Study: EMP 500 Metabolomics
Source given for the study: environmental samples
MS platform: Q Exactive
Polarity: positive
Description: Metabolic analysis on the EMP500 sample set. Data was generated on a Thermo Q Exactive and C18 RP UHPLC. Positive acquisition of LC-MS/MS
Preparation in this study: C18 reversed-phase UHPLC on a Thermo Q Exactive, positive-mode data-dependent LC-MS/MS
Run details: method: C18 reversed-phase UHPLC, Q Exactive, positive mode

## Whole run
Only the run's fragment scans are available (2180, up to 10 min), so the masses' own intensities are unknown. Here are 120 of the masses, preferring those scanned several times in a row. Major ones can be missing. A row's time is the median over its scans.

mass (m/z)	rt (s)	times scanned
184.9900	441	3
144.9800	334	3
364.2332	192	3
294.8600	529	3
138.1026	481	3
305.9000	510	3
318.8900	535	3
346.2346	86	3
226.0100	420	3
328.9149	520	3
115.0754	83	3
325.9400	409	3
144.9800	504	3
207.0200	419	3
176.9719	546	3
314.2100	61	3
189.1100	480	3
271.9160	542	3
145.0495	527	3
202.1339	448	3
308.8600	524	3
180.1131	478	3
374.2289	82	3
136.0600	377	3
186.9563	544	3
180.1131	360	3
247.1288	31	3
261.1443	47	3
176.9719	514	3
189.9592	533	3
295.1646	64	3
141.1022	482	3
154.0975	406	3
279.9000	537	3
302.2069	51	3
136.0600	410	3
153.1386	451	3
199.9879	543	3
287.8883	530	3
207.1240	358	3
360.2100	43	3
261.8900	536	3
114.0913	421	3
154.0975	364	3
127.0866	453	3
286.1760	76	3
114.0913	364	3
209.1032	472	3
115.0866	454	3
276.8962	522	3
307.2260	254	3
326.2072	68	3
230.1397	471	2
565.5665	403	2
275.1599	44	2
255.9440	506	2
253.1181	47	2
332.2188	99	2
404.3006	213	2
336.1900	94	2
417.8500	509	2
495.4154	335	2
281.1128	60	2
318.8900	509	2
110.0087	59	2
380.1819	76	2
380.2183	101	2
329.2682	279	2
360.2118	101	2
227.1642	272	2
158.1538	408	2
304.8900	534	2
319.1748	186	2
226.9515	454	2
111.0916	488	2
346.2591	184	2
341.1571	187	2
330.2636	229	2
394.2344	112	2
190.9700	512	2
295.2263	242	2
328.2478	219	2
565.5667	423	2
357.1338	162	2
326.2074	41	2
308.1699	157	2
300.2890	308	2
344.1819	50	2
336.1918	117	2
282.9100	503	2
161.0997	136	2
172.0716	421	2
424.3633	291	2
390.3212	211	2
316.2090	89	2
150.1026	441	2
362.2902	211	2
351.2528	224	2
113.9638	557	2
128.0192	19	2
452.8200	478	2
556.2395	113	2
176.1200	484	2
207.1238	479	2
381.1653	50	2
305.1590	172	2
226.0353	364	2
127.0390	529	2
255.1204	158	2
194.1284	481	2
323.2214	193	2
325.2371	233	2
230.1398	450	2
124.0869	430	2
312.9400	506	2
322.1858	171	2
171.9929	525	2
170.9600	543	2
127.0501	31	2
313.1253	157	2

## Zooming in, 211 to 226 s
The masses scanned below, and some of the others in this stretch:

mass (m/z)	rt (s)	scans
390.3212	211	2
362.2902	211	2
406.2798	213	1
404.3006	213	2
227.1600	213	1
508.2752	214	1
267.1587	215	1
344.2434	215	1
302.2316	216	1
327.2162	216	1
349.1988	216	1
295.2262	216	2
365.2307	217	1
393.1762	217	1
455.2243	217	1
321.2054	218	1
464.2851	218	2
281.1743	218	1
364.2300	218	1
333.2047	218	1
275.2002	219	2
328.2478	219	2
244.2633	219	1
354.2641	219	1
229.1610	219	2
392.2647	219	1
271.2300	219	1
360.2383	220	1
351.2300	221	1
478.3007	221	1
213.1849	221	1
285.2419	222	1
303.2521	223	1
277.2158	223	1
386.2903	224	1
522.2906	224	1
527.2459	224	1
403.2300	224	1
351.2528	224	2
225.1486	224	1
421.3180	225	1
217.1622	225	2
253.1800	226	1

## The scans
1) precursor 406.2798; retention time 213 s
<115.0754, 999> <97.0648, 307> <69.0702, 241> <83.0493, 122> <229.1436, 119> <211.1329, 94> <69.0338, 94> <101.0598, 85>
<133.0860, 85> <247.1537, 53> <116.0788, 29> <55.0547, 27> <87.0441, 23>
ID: Fragments: 115.0754 C6H11O2+, 97.0648 C6H9O+, 69.0702 C5H9+. Ion C20H40NO7+, likely [M+NH4]+ of C20H36O7; structure open.

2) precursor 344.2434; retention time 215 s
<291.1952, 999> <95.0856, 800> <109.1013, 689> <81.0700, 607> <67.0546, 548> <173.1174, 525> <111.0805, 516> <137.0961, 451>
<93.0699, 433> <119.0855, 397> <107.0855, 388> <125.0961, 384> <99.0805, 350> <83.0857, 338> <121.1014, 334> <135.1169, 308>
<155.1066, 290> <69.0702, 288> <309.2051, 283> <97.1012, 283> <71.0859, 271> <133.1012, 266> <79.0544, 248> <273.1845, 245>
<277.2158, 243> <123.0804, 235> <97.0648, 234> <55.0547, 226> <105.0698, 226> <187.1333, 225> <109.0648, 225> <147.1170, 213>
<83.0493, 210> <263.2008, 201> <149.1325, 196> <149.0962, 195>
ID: Assigned product ions: 291.1952 C18H27O3+, 109.1013 C8H13+, 95.0856 C7H11+. A weak lead: FA 18:3;O3, C18H30O5, [M+NH4]+.

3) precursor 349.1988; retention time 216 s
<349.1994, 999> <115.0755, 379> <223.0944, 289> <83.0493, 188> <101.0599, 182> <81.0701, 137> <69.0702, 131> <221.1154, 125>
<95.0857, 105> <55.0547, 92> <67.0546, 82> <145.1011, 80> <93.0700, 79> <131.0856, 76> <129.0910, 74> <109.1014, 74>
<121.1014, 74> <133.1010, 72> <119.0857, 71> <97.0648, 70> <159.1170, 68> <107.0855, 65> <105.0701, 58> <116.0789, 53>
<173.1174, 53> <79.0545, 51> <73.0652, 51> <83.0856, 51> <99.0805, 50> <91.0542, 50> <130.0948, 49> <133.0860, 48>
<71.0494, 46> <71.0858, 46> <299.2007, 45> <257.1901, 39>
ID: Comes out with scan 2, and together they fit one molecule, C18H30O5, as [M+NH4]+ there and [M+Na]+ here. Without that clue: Best ion formula, uncertain: C20H29O5+. This scan alone may not settle the call.

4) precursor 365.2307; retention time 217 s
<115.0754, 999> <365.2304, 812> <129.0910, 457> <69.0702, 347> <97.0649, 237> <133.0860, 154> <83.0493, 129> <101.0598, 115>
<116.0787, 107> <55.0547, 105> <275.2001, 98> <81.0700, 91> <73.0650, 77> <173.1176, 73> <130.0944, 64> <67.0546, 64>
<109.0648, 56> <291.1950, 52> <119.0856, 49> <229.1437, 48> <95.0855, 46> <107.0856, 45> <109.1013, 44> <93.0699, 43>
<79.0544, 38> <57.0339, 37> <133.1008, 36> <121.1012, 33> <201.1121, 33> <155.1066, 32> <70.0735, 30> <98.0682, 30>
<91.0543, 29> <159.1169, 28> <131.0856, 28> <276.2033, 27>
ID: Best ion formula, uncertain: C21H33O5+. This scan alone may not settle the call.

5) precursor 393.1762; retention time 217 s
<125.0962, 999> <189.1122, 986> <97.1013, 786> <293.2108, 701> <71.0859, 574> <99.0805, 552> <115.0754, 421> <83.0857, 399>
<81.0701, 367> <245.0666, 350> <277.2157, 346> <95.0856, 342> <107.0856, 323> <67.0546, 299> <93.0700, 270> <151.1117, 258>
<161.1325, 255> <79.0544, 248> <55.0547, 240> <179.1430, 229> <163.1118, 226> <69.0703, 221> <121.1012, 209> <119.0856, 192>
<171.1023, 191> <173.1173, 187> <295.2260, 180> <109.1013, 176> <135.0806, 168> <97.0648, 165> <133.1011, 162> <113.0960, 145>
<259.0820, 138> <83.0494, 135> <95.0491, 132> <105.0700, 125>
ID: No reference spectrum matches. Formula candidates: C17H29O10+, score 0.73; C18H25N4O6+, score 0.13. The first would be C17H28O10 as [M+H]+. Assuming C17H29O10+: fragment formulas: 189.1122 C9H17O4+, 125.0962 C8H13O+, 97.1013 C7H13+. Neutral losses: C12H20O10 to 69.0703.

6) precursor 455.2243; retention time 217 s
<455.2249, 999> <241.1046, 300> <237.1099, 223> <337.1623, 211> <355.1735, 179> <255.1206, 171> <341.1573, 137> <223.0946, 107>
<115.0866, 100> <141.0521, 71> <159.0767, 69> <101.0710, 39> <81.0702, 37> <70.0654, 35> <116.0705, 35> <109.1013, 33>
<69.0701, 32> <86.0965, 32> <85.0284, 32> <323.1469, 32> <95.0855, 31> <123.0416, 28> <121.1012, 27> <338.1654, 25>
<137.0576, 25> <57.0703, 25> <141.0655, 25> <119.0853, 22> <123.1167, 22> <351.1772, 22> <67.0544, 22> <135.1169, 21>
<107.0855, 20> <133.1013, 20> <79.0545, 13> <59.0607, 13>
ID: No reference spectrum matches. Formula: undetermined. Low-mass fragments fit 159.0767 C6H11N2O3+, 115.0866 C5H11N2O+, 101.0710 C4H9N2O+, 81.0702 C6H9+, 70.0654 C4H8N+.

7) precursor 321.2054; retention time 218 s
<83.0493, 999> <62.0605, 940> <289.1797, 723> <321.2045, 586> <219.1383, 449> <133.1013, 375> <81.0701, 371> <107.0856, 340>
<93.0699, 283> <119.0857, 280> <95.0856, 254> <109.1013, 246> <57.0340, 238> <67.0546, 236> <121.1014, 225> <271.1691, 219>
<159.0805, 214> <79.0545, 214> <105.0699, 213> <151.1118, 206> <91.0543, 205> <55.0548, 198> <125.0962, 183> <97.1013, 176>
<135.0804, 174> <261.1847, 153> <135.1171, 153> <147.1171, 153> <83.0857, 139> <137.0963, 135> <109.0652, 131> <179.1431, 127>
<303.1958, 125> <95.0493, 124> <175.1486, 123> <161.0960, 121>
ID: Assigned ions: 289.1797 C18H25O3+, 219.1383 C14H19O2+, 83.0493 C5H7O+. Ion C19H29O4+, likely [M+H]+ of C19H28O4; structure open.

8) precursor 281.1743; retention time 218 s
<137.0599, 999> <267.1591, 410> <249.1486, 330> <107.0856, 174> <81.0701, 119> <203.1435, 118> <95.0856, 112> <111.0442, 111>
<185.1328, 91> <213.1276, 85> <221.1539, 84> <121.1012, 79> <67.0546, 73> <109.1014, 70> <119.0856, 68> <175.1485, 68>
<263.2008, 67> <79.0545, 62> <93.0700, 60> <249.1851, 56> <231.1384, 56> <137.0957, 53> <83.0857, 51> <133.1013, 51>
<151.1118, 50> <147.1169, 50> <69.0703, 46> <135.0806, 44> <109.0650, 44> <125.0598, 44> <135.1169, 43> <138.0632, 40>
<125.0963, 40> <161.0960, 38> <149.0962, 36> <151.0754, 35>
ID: Fragments: 267.1591 C15H23O4+, 249.1486 C15H21O3+, 203.1435 C14H19O+, 137.0599 C8H9O2+, 107.0856 C8H11+, 81.0701 C6H9+. Ion C16H25O4+, likely [M+H]+ of C16H24O4; structure open.

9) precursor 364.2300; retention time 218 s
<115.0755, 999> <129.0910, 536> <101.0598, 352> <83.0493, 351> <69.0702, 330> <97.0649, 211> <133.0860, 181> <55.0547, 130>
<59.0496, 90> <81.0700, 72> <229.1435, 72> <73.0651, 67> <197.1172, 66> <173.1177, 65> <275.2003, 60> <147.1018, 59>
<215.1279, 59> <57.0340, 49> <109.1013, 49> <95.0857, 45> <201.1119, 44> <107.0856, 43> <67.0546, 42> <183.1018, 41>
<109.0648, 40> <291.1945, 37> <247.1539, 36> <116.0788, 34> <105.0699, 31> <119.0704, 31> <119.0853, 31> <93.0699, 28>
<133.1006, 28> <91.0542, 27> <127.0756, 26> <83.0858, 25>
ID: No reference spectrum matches. Formula candidates: C21H34NO2S+, score 0.13. Low-mass fragments fit 81.0700 C6H9+, 73.0651 C4H9O+, 69.0702 C5H9+, 59.0496 C3H7O+, 55.0547 C4H7+.

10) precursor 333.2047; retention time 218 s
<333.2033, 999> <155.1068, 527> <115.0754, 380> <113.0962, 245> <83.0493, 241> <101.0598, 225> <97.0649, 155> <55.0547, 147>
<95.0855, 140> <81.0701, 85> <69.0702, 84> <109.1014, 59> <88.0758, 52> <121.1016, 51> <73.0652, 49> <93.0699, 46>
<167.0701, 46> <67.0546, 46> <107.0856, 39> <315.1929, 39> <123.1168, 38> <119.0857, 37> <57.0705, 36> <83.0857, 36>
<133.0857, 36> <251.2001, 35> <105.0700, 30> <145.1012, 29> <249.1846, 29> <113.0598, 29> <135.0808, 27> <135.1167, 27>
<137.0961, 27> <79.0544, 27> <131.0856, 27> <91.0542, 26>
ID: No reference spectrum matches. Formula candidates: C20H29O4+, score 0.89. Assuming C20H29O4+: assigned ions: 155.1068 C9H15O2+, 115.0754 C6H11O2+, 113.0962 C7H13O+, 101.0598 C5H9O2+, 97.0649 C6H9O+, 83.0493 C5H7O+.

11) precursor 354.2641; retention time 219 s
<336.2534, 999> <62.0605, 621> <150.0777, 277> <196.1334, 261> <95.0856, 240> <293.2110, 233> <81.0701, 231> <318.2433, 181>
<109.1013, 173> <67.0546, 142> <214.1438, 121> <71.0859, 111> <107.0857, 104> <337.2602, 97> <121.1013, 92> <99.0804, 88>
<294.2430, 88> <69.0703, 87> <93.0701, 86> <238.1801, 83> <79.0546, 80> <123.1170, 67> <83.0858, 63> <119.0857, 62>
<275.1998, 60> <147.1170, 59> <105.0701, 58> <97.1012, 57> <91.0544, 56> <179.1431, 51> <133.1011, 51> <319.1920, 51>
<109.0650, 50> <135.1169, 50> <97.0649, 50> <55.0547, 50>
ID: Assigned product ions: 336.2534 C20H34NO3+, 293.2110 C18H29O3+, 196.1334 C11H18NO2+, 95.0856 C7H11+, 81.0701 C6H9+, 62.0605 C2H8NO+. A weak lead: NAE 18:3;O2, C20H35NO4, [M+H]+.

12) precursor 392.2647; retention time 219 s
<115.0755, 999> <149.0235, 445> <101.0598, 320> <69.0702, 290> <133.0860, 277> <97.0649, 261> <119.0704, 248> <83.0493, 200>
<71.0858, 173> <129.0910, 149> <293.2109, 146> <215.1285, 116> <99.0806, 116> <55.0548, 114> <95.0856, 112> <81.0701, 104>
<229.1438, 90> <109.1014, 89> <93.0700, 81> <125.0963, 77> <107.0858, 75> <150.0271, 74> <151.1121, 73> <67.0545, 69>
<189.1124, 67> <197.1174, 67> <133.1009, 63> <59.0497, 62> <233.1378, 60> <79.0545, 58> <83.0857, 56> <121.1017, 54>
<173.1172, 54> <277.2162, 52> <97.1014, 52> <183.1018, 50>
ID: Peaks explained: 149.0235 C8H5O3+, 115.0755 C6H11O2+. Ion C19H38NO7+, likely [M+NH4]+ of C19H34O7; structure open.

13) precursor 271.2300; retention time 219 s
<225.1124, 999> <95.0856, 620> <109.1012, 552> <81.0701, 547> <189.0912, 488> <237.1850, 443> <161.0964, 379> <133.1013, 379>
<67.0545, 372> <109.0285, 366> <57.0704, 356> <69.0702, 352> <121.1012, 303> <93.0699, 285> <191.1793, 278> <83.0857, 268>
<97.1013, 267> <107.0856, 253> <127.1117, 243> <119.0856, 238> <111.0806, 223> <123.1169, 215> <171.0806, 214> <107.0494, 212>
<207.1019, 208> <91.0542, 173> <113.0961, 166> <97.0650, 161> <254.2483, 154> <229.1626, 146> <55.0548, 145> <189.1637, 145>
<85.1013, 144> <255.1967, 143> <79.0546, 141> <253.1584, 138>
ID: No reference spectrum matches. Formula: undetermined. Low-mass fragments fit 69.0702 C5H9+, 67.0545 C5H7+, 57.0704 C4H9+, 55.0548 C4H7+.

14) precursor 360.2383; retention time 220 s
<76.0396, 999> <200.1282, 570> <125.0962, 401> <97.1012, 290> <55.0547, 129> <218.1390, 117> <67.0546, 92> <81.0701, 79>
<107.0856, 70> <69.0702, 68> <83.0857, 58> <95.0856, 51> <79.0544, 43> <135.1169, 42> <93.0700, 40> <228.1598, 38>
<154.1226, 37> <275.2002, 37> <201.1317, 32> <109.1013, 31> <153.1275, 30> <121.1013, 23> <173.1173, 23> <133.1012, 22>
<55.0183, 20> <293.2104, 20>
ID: Assigned ions: 218.1390 C10H20NO4+, 200.1282 C10H18NO3+, 125.0962 C8H13O+, 97.1012 C7H13+, 76.0396 C2H6NO2+, 55.0547 C4H7+. Ion C18H34NO6+, likely [M+H]+ of C18H33NO6; structure open.

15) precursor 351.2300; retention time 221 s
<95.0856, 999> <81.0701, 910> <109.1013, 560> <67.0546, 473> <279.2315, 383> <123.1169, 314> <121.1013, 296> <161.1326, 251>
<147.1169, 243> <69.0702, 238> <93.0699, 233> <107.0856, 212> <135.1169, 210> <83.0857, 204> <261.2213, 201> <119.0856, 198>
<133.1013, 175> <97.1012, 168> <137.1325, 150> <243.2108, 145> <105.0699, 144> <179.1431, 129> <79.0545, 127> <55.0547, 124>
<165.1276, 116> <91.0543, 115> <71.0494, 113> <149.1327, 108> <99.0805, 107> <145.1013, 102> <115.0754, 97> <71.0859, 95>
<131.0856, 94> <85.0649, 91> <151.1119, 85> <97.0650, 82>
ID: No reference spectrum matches. Formula candidates: C24H31O2+, score 0.35. Low-mass fragments fit 123.1169 C9H15+, 109.1013 C8H13+, 95.0856 C7H11+, 81.0701 C6H9+, 67.0546 C5H7+.

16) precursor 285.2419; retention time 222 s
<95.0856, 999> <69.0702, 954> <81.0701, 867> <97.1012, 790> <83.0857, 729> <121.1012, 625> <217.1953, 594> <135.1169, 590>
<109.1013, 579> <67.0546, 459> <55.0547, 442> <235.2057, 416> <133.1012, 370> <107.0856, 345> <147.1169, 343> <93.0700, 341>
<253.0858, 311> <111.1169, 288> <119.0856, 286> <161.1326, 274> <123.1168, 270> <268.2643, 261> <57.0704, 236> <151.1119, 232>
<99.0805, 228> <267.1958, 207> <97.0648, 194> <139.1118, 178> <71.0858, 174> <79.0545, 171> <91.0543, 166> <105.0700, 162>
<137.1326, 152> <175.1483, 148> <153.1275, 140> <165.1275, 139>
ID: Assigned product ions: 95.0856 C7H11+, 69.0702 C5H9+. The ion is C17H33O3+. Class: Fatty Acyls.

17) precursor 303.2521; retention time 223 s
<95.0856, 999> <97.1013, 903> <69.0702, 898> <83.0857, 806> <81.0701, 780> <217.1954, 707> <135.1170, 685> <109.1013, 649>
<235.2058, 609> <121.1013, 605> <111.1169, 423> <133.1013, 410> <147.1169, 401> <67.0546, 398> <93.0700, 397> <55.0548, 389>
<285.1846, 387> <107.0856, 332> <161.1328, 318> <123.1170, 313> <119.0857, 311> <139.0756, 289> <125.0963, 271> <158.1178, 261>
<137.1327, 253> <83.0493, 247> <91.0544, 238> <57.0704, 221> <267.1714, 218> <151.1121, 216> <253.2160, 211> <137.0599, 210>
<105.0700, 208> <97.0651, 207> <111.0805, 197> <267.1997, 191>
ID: Peaks explained: 97.1013 C7H13+, 95.0856 C7H11+. Ion C17H35O4+, likely [M+H]+ of C17H34O4; structure open.

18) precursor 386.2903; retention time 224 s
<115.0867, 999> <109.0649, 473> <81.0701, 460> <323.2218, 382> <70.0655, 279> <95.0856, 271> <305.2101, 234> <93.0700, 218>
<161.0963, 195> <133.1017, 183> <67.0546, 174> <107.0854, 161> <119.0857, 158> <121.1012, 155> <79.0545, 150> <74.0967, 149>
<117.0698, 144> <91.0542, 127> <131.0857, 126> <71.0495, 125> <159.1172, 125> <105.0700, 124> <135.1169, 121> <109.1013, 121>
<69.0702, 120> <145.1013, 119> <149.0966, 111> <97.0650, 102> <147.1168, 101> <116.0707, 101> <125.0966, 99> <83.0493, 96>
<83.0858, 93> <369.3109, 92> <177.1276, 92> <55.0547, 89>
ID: Best ion formula, uncertain: C21H40NO5+. This scan alone may not settle the call.

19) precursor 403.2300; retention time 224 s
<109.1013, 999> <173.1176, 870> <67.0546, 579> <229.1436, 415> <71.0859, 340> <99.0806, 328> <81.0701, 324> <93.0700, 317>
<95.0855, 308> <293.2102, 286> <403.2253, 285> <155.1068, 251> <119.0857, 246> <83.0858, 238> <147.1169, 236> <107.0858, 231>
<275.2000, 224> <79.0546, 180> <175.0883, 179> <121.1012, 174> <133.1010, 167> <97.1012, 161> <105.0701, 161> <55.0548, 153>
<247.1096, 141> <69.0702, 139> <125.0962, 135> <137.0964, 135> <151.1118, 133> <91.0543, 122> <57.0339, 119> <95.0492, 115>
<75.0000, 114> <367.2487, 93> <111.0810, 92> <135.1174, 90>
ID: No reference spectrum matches. Formula candidates: C20H35O8+, score 0.27. Low-mass fragments fit 109.1013 C8H13+, 93.0700 C7H9+, 81.0701 C6H9+, 71.0859 C5H11+, 67.0546 C5H7+.

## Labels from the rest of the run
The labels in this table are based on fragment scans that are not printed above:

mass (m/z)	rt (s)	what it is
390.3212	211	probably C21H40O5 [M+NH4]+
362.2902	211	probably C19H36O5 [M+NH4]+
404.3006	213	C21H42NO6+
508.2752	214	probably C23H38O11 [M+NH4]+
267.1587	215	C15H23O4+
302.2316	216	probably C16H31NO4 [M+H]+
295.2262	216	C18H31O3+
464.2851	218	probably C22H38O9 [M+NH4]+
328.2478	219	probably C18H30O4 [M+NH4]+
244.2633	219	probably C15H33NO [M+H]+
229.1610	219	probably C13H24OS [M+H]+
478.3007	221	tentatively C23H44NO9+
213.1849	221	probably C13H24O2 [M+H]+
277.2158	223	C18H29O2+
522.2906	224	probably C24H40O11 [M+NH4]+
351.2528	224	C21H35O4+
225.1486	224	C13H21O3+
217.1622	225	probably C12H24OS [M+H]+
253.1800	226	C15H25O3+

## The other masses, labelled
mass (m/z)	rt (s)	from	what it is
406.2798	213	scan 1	probably C20H36O7 [M+NH4]+
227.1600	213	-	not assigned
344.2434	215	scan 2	tentatively FA 18:3;O3, C18H30O5 [M+NH4]+
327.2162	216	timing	probably [M+H]+ of the molecule that gives 344.2434 (tentatively FA 18:3;O3)
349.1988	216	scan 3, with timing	tentatively C20H29O5+, though it may just be [M+Na]+ of the molecule that gives 344.2434 (tentatively FA 18:3;O3)
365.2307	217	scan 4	tentatively C21H33O5+
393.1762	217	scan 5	not assigned
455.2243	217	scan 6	not assigned
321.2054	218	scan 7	probably C19H28O4 [M+H]+
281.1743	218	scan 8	probably C16H24O4 [M+H]+
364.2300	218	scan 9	not assigned
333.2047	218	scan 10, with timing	probably [M+Na]+ of the molecule that gives 328.2478 (C18H30O4)
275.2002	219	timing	probably [M+H-2H2O]+ of the molecule that gives 328.2478 (C18H30O4)
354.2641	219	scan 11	tentatively NAE 18:3;O2, C20H35NO4 [M+H]+
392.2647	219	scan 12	probably C19H34O7 [M+NH4]+
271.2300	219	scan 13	not assigned
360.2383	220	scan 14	probably C18H33NO6 [M+H]+
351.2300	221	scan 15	not assigned
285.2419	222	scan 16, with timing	probably [M+H-H2O]+ of the molecule that gives 303.2521 (C17H34O4)
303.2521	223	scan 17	probably C17H34O4 [M+H]+
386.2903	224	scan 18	tentatively C21H40NO5+
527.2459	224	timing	probably [M+Na]+ of the molecule that gives 522.2906 (C24H40O11)
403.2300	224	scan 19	not assigned
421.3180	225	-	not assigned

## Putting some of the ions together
- At 215 s, 2 masses probably come from one molecule, tentatively FA 18:3;O3 (C18H30O5): 344.2434 [M+NH4]+ and 327.2162 [M+H]+.
- At 219 s, 3 masses probably come from one molecule, C18H30O4: 328.2478 [M+NH4]+, 333.2047 [M+Na]+ and 275.2002 [M+H-2H2O]+.
- At 223 s, 2 masses probably come from one molecule, C17H34O4: 303.2521 [M+H]+ and 285.2419 [M+H-H2O]+.
- At 224 s, 2 masses probably come from one molecule, C24H40O11: 522.2906 [M+NH4]+ and 527.2459 [M+Na]+.